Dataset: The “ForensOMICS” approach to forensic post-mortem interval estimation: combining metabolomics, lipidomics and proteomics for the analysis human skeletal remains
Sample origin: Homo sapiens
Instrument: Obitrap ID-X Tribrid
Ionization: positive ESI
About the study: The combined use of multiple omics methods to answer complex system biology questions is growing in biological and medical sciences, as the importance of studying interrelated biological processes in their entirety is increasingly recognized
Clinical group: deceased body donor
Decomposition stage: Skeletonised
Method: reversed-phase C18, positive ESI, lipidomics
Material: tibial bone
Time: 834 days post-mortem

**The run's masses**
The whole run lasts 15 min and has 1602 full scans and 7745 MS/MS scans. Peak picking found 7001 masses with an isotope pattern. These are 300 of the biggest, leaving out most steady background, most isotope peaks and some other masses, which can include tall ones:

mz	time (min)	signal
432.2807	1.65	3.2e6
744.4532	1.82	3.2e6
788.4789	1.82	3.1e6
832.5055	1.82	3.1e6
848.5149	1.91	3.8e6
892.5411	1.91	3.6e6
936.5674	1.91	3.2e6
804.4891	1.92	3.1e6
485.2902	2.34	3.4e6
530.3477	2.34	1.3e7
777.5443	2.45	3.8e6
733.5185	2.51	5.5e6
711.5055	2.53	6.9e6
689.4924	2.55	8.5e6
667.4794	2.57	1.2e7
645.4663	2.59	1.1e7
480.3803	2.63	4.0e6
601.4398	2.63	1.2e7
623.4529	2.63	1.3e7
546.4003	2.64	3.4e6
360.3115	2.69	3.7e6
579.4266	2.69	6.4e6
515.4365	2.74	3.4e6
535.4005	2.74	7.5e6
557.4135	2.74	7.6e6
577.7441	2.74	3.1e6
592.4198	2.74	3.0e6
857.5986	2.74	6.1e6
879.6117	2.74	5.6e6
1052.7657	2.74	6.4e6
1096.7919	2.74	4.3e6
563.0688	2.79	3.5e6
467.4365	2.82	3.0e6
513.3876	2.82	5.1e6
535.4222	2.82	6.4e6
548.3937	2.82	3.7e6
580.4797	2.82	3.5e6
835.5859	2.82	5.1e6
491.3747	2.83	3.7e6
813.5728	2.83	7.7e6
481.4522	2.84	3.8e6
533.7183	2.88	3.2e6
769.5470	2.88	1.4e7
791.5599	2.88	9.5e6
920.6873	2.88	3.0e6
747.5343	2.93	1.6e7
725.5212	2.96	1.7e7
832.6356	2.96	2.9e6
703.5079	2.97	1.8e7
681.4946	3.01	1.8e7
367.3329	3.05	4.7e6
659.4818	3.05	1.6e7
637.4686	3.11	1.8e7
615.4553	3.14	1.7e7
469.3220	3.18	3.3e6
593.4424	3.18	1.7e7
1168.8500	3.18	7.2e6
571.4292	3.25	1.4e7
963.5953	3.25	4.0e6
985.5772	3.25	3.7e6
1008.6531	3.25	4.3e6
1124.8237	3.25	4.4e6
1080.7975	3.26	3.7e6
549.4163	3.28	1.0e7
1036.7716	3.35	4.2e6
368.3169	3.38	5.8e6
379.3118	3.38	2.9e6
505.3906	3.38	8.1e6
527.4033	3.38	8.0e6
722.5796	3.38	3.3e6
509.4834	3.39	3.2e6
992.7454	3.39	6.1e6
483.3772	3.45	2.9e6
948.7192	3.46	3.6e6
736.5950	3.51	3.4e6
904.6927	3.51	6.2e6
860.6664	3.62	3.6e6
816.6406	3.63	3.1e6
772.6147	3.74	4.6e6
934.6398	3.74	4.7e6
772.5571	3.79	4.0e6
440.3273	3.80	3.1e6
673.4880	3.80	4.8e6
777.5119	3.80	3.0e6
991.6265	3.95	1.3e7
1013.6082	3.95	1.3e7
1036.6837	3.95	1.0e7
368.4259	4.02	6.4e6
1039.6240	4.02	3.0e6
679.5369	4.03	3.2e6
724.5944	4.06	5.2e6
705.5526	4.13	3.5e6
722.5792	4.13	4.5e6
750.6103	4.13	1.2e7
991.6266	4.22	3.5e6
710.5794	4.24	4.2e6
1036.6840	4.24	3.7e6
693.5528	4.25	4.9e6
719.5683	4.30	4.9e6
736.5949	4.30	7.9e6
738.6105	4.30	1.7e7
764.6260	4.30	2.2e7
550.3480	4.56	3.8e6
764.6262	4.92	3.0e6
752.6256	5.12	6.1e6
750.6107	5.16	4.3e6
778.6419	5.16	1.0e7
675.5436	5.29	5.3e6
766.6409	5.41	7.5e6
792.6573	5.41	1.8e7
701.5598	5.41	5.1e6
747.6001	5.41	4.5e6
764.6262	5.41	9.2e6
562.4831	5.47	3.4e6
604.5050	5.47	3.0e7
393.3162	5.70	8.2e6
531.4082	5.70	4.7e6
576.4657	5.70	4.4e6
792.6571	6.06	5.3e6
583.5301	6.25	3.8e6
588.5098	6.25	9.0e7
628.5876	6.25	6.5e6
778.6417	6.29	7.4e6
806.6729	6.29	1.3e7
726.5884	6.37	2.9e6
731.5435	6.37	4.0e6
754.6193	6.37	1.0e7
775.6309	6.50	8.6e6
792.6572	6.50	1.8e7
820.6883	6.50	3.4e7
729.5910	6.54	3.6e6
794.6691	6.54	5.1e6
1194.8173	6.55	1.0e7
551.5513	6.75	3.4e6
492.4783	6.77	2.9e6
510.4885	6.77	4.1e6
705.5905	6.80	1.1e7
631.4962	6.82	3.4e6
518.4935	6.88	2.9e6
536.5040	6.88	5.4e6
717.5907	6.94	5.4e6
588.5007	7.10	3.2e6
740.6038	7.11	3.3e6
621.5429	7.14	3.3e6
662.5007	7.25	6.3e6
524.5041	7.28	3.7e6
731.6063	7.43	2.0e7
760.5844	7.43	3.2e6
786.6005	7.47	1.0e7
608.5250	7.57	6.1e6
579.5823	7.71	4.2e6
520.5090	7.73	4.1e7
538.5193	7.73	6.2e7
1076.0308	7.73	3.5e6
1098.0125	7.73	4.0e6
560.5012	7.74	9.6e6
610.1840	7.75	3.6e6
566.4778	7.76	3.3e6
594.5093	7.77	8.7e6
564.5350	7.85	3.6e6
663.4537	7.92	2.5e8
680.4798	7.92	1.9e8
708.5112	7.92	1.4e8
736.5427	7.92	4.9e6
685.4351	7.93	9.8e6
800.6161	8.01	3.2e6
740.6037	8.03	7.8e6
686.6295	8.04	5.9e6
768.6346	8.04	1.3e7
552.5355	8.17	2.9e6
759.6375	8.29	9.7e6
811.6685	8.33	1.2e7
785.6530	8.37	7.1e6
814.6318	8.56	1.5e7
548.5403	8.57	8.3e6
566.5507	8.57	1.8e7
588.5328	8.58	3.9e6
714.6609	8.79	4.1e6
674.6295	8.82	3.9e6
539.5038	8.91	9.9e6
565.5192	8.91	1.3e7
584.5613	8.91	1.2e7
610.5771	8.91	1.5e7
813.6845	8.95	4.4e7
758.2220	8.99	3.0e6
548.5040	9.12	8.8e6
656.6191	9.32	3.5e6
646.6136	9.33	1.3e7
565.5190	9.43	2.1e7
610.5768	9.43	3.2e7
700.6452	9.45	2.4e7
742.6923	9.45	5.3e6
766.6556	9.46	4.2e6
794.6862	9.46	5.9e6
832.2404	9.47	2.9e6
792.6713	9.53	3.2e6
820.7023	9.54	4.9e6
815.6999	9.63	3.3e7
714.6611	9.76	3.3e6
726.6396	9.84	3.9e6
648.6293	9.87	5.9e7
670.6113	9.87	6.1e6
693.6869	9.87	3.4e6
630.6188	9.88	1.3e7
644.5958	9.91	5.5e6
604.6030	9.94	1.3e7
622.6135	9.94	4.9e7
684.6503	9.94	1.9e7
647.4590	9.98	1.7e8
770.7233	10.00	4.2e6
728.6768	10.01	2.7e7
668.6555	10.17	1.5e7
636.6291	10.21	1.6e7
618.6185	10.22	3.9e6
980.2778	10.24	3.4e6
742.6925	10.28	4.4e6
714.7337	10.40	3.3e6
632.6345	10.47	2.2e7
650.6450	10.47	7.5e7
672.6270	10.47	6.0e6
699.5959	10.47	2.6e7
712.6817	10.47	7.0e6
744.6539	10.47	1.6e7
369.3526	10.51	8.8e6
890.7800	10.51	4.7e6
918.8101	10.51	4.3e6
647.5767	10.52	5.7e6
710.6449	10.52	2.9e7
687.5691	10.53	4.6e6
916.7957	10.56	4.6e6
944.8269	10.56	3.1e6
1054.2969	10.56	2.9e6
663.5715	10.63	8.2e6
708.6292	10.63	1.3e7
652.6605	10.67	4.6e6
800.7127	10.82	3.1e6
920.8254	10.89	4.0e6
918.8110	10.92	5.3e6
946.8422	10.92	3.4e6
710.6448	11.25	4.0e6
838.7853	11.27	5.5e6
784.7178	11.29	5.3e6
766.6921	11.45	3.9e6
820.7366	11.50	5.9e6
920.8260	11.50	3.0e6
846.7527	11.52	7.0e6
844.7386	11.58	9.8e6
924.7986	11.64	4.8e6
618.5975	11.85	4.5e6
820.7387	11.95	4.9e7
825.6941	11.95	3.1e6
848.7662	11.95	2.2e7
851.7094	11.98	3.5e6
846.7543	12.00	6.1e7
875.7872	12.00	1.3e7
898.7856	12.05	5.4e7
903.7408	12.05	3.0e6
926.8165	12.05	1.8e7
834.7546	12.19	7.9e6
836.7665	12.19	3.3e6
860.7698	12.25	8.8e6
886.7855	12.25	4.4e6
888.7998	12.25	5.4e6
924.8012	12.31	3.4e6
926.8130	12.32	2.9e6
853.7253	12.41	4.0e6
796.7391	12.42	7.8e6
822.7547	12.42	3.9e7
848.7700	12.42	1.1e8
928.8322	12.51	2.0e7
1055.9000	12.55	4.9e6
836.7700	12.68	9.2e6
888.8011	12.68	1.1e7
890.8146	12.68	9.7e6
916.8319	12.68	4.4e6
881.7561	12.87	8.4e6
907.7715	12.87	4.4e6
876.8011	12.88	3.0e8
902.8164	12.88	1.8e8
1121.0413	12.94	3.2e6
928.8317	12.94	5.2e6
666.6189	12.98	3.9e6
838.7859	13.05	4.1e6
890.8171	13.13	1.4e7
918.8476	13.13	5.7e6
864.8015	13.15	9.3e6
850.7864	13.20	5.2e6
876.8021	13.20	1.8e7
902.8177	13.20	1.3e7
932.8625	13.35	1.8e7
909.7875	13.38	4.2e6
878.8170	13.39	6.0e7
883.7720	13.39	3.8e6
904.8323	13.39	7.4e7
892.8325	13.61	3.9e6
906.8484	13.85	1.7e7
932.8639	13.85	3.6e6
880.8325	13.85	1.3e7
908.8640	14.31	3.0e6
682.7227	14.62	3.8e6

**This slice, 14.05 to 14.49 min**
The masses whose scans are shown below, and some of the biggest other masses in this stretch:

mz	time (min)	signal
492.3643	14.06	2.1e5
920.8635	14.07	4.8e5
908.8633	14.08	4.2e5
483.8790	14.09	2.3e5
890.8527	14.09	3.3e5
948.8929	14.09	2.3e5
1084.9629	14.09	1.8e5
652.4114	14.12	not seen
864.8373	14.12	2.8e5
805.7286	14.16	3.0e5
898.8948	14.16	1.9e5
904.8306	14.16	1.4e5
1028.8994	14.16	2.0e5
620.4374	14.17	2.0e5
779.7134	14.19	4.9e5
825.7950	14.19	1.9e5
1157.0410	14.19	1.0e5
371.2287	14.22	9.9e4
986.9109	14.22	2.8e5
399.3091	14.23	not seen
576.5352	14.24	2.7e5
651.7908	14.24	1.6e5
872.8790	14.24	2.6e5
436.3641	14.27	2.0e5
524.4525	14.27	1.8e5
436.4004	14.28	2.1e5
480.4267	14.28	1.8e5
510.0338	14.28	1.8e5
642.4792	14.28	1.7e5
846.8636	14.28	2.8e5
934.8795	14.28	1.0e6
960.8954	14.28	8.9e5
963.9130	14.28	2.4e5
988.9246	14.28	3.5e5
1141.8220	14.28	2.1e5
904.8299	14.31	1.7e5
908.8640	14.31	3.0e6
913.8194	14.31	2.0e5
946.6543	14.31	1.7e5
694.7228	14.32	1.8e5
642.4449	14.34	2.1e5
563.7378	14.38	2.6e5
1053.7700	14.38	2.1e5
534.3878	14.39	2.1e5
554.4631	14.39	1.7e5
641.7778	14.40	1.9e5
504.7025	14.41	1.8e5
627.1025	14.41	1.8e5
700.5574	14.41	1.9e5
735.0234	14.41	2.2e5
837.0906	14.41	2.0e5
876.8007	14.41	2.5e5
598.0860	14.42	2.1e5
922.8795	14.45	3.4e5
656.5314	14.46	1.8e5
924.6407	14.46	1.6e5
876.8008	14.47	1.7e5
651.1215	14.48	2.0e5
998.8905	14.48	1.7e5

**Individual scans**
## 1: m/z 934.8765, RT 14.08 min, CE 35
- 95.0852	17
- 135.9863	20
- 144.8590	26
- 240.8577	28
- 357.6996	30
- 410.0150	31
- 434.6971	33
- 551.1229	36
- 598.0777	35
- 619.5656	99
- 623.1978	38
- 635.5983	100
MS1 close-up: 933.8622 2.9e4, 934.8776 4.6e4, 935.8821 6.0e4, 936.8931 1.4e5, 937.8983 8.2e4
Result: [M+NH4]+ of TG 56:1, C59H112O6 (rule-based lipid annotation). Sum composition; the individual chains are not resolved.
Fragment ions: 95.0852 C7H11+ | 619.5656 C40H75O4+ | 635.5983 C41H79O4+

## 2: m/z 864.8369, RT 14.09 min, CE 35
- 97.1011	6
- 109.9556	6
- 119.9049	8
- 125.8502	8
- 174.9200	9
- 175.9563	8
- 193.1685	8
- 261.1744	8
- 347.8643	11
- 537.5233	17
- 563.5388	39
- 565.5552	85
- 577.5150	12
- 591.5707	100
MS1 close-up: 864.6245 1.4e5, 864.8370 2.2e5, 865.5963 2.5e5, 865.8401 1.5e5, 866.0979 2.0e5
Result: Best ion formula, uncertain: C55H110NO5+.
Fragment ions: 97.1011 C7H13+ | 537.5233 C35H69O3+ | 563.5388 C37H71O3+ | 565.5552 C37H73O3+ | 591.5707 C39H75O3+

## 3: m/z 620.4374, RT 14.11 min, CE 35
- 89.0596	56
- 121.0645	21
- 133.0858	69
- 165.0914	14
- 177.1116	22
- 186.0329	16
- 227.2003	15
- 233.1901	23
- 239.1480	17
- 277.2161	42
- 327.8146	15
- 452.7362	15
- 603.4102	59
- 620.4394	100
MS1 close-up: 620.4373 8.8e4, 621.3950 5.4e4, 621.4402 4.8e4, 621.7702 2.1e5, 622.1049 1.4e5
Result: Ion formula C32H62NO10+; adduct and structure open.
Fragment ions: 89.0596 C4H9O2+ | 121.0645 C8H9O+ | 165.0914 C10H13O2+ | 177.1116 C8H17O4+ | 227.2003 C14H27O2+ | 233.1901 C16H25O+ | 239.1480 C10H23O6+ | 277.2161 C18H29O2+ | 603.4102 C32H59O10+ | 620.4394 C32H62NO10+ (precursor)

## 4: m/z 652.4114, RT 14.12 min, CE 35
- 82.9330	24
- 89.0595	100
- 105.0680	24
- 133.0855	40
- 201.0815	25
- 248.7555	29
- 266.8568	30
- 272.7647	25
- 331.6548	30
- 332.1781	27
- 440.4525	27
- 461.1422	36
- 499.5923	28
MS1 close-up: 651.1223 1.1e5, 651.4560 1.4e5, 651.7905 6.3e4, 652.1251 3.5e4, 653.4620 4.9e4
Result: [M+NH4]+ of C28H58O15, probably HO-PEG14-OH, OCCOCCOCCOCCOCCOCCOCCOCCOCCOCCOCCOCCOCCOCCO. Some main peaks are unassigned, so the spectrum may be mixed.

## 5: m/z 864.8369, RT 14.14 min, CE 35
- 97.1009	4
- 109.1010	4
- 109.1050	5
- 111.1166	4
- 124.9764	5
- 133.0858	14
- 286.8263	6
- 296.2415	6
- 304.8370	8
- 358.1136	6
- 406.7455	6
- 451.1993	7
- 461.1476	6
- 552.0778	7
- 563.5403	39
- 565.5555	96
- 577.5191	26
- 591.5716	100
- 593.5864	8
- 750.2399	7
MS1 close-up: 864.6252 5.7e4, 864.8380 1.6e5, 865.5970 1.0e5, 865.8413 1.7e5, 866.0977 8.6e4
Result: Best ion formula, uncertain: C55H110NO5+.
Fragment ions: 109.1010 C8H13+ | 111.1166 C8H15+ | 563.5403 C37H71O3+ | 565.5555 C37H73O3+ | 591.5716 C39H75O3+ | 593.5864 C39H77O3+

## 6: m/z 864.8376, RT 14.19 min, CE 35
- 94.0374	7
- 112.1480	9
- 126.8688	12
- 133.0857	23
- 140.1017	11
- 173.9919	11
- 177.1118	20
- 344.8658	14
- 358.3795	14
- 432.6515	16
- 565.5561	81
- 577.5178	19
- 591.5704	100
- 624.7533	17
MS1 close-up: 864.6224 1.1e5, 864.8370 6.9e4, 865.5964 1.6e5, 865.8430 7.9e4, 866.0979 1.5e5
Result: Best ion formula, uncertain: C55H110NO5+. The spectrum may be mixed.
Fragment ions: 565.5561 C37H73O3+ | 591.5704 C39H75O3+

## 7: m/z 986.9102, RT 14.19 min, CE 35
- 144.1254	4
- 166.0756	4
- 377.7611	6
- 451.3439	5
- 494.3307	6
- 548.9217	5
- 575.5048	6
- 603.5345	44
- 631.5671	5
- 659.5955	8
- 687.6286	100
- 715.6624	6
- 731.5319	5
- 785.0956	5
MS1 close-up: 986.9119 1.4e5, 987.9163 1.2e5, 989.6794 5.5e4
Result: Lipid: TG 60:3 (C63H116O6, [M+NH4]+). Sum composition; the individual chains are not resolved.
Fragment ions: 575.5048 C37H67O4+ | 603.5345 C39H71O4+ | 631.5671 C41H75O4+ | 659.5955 C43H79O4+ | 687.6286 C45H83O4+

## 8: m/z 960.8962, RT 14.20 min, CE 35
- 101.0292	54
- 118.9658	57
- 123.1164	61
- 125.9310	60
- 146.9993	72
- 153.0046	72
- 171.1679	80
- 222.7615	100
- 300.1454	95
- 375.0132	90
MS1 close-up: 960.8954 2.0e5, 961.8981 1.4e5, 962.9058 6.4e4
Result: Best ion formula, uncertain: C61H118NO6+. Some main peaks are unassigned, so the spectrum may be mixed.

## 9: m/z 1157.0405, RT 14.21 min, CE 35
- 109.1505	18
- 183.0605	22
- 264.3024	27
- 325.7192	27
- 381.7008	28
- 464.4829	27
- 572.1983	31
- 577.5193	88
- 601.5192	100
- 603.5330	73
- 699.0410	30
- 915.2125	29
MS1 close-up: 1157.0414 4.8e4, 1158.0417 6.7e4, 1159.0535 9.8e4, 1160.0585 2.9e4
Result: Best ion formula, uncertain: C73H138NO8+. Some main peaks are unassigned, so the spectrum may be mixed.

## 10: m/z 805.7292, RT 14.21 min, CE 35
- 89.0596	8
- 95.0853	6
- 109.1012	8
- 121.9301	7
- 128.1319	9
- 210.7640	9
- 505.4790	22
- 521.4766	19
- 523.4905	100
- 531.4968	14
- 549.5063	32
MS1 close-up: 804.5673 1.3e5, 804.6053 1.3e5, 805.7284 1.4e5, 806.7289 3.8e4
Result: Small ions: 109.1012 C8H13+, 95.0853 C7H11+, 89.0596 C4H9O2+.

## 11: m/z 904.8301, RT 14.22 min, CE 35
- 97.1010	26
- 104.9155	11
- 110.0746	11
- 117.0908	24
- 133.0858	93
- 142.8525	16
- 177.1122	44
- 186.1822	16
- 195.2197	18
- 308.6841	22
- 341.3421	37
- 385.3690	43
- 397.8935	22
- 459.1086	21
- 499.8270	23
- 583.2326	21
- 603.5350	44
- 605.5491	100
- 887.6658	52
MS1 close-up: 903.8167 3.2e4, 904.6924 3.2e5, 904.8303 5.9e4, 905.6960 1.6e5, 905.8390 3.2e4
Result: Ion formula C57H110NO6+; adduct and structure open. Likely class: Glycerolipids.
Fragment ions: 97.1010 C7H13+ | 117.0908 C6H13O2+ | 341.3421 C22H45O2+ | 385.3690 C27H47N+• | 603.5350 C39H71O4+ | 605.5491 C39H73O4+

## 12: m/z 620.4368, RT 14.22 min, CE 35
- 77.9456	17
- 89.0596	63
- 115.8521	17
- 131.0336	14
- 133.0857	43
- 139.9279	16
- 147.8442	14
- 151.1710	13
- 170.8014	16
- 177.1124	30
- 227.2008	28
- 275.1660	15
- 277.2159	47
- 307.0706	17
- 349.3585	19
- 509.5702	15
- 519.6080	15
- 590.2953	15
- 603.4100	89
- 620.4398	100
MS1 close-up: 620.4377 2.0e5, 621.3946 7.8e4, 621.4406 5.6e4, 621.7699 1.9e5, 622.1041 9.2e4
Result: Neutral losses: NH3 to 603.4100. Small ions: 89.0596 C4H9O2+. Possible markers: 89.0596 (polyethylene glycol unit).

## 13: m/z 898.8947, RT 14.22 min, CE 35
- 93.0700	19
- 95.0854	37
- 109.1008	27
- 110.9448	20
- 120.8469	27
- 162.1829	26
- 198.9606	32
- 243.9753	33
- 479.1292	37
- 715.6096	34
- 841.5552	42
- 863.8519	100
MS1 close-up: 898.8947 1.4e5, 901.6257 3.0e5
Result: Ion formula C60H116NO3+; adduct and structure open. This scan alone may not settle the call.

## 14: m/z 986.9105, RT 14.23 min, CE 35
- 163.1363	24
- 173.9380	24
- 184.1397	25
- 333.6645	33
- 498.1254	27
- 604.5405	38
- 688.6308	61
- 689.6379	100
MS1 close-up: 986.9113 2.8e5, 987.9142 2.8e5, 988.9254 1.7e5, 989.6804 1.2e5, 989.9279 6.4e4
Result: Best ion formula, uncertain: C63H120NO6+.

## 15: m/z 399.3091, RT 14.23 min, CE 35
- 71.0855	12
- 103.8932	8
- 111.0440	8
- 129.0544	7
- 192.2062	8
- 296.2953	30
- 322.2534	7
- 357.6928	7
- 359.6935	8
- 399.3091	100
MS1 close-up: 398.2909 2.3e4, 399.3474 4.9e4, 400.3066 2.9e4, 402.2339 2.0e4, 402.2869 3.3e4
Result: Best ion formula, uncertain: C21H44NaO5+. This ion alone may not settle the call.

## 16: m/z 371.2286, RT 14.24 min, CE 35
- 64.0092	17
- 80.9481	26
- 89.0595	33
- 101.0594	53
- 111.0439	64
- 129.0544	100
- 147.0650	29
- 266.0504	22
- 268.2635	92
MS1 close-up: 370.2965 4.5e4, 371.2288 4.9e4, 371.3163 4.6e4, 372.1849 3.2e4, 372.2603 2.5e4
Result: Small ions: 147.0650 C6H11O4+, 129.0544 C6H9O3+, 111.0439 C6H7O2+, 101.0594 C5H9O2+, 89.0595 C4H9O2+. Possible markers: 89.0595 (polyethylene glycol unit).

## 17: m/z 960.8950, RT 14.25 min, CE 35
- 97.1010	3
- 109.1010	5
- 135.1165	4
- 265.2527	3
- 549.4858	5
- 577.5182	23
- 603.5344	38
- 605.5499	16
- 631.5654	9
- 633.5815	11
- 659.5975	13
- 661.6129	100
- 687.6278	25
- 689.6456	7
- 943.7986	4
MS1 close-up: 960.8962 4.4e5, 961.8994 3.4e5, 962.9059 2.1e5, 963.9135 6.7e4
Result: Level 3: TG 58:2 | C61H114O6 | [M+NH4]+.
Fragment ions: 109.1010 C8H13+ | 549.4858 C35H65O4+ | 577.5182 C37H69O4+ | 603.5344 C39H71O4+ | 605.5499 C39H73O4+ | 631.5654 C41H75O4+ | 633.5815 C41H77O4+ | 659.5975 C43H79O4+ | 661.6129 C43H81O4+ | 687.6278 C45H83O4+ | 689.6456 C45H85O4+

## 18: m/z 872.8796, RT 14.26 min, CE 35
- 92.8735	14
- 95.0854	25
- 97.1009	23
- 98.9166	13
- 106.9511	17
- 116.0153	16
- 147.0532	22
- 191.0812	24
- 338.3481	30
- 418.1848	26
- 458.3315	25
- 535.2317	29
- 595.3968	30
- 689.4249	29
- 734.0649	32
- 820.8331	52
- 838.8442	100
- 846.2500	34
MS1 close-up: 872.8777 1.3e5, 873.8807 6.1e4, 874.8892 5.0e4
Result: Small ions: 97.1009 C7H13+, 95.0854 C7H11+.

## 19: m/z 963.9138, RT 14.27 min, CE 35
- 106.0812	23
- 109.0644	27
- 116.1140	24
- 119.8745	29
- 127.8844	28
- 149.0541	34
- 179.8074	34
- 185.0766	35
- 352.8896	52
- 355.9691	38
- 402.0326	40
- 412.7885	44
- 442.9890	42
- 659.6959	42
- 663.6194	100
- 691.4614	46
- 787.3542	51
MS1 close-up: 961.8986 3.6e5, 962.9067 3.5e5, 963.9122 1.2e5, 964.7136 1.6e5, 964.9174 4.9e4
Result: Best ion formula, uncertain: C61H120NO6+. The selected precursor is its M+1 isotope peak.

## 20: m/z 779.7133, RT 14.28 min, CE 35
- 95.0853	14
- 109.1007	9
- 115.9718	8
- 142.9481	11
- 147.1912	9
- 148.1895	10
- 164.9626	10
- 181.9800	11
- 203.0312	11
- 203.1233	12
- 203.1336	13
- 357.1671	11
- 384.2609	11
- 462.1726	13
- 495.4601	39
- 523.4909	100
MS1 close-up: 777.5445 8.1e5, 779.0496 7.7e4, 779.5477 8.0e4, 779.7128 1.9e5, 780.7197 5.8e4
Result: Small ions: 109.1007 C8H13+, 95.0853 C7H11+.

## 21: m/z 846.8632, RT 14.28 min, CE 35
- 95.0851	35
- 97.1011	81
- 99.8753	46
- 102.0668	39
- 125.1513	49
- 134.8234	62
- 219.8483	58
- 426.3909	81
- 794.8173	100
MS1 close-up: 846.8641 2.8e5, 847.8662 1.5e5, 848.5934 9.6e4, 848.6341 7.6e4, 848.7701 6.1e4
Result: Best ion formula, uncertain: C56H112NO3+.

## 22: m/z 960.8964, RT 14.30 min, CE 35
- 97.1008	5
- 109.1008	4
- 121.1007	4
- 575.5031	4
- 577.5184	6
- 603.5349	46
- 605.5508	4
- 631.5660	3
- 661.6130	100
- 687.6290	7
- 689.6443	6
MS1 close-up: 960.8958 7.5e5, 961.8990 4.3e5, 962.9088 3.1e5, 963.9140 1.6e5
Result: Level 3: TG 58:2 | C61H114O6 | [M+NH4]+. Only the total of carbons and double bonds is known.
Fragment ions: 97.1008 C7H13+ | 575.5031 C37H67O4+ | 577.5184 C37H69O4+ | 603.5349 C39H71O4+ | 661.6130 C43H81O4+ | 687.6290 C45H83O4+ | 689.6443 C45H85O4+

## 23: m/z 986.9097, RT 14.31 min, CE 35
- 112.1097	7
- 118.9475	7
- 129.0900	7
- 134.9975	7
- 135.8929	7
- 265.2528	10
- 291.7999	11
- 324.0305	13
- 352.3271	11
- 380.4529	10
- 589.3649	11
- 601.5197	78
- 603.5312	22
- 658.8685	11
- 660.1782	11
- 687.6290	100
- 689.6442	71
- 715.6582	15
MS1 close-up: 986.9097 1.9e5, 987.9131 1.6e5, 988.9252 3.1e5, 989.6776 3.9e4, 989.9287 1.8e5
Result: [M+NH4]+ of TG 60:3, C63H116O6 (rule-based lipid annotation).
Fragment ions: 129.0900 C7H13O2+ | 265.2528 C18H33O+ | 601.5197 C39H69O4+ | 687.6290 C45H83O4+ | 689.6442 C45H85O4+ | 715.6582 C47H87O4+

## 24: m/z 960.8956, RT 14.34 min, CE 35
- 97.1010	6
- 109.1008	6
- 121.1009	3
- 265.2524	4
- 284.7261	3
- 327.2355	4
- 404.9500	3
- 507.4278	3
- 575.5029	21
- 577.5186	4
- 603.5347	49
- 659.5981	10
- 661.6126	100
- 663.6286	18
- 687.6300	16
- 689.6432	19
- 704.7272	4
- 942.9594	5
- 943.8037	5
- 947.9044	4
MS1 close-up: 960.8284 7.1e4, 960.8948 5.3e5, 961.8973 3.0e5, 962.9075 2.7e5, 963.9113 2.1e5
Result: triacylglycerol; TG 58:2; C61H114O6; [M+NH4]+.
Fragment ions: 97.1010 C7H13+ | 109.1008 C8H13+ | 575.5029 C37H67O4+ | 603.5347 C39H71O4+ | 659.5981 C43H79O4+ | 661.6126 C43H81O4+ | 663.6286 C43H83O4+ | 687.6300 C45H83O4+ | 689.6432 C45H85O4+ | 704.7272 C47H94NO2+

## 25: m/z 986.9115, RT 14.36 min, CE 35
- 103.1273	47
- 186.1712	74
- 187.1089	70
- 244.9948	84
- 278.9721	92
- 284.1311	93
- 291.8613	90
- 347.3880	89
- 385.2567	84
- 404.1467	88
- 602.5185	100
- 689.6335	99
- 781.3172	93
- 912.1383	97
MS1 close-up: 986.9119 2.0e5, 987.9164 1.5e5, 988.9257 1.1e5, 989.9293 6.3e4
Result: Best ion formula, uncertain: C63H120NO6+. Some main peaks are unassigned, so the spectrum may be mixed.

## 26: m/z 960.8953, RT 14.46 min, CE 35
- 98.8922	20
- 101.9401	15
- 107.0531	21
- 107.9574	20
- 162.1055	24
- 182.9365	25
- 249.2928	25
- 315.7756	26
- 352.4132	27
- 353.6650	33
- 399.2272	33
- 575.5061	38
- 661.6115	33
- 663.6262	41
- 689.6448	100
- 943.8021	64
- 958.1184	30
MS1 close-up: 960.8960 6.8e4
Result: triacylglycerol; TG 58:2; C61H114O6; [M+NH4]+. Sum composition; the individual chains are not resolved.
Fragment ions: 661.6115 C43H81O4+ | 663.6262 C43H83O4+ | 689.6448 C45H85O4+

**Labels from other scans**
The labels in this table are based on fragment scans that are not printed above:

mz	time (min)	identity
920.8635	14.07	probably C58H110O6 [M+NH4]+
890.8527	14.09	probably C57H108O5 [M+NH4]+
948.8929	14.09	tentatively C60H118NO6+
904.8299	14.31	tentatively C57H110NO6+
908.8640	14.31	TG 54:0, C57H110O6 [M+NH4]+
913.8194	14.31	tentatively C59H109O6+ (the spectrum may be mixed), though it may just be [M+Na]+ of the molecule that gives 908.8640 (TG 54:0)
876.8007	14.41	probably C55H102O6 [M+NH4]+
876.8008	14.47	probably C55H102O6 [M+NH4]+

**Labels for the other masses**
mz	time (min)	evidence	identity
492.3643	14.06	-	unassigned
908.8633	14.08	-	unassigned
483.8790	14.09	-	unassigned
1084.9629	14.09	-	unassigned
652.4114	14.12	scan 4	likely HO-PEG14-OH, C28H58O15 [M+NH4]+ (the spectrum may be mixed), usually a lab contaminant (not in the survey scan, so doubtful)
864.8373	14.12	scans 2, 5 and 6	tentatively C55H110NO5+
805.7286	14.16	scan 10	unassigned
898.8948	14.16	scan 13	probably C60H116NO3+
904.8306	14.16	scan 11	C57H110NO6+
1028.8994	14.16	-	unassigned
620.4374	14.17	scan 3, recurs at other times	C32H62NO10+ (perhaps background, or a peak's tail)
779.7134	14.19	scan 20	unassigned
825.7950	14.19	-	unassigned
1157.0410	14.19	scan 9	tentatively C73H138NO8+ (the spectrum may be mixed)
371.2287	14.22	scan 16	unassigned
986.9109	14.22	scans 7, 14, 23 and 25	TG 60:3, C63H116O6 [M+NH4]+
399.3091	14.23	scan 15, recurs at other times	tentatively C21H44NaO5+ (not in the survey scan, so doubtful) (perhaps background, or a peak's tail)
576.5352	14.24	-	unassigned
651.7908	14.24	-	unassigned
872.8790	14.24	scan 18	unassigned
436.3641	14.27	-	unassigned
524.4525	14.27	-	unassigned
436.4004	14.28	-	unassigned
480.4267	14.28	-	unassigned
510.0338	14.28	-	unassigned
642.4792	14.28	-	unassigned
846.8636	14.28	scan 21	tentatively C56H112NO3+
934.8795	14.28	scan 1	TG 56:1, C59H112O6 [M+NH4]+
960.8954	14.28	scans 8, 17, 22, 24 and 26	TG 58:2, C61H114O6 [M+NH4]+
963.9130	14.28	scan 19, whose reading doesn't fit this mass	unassigned
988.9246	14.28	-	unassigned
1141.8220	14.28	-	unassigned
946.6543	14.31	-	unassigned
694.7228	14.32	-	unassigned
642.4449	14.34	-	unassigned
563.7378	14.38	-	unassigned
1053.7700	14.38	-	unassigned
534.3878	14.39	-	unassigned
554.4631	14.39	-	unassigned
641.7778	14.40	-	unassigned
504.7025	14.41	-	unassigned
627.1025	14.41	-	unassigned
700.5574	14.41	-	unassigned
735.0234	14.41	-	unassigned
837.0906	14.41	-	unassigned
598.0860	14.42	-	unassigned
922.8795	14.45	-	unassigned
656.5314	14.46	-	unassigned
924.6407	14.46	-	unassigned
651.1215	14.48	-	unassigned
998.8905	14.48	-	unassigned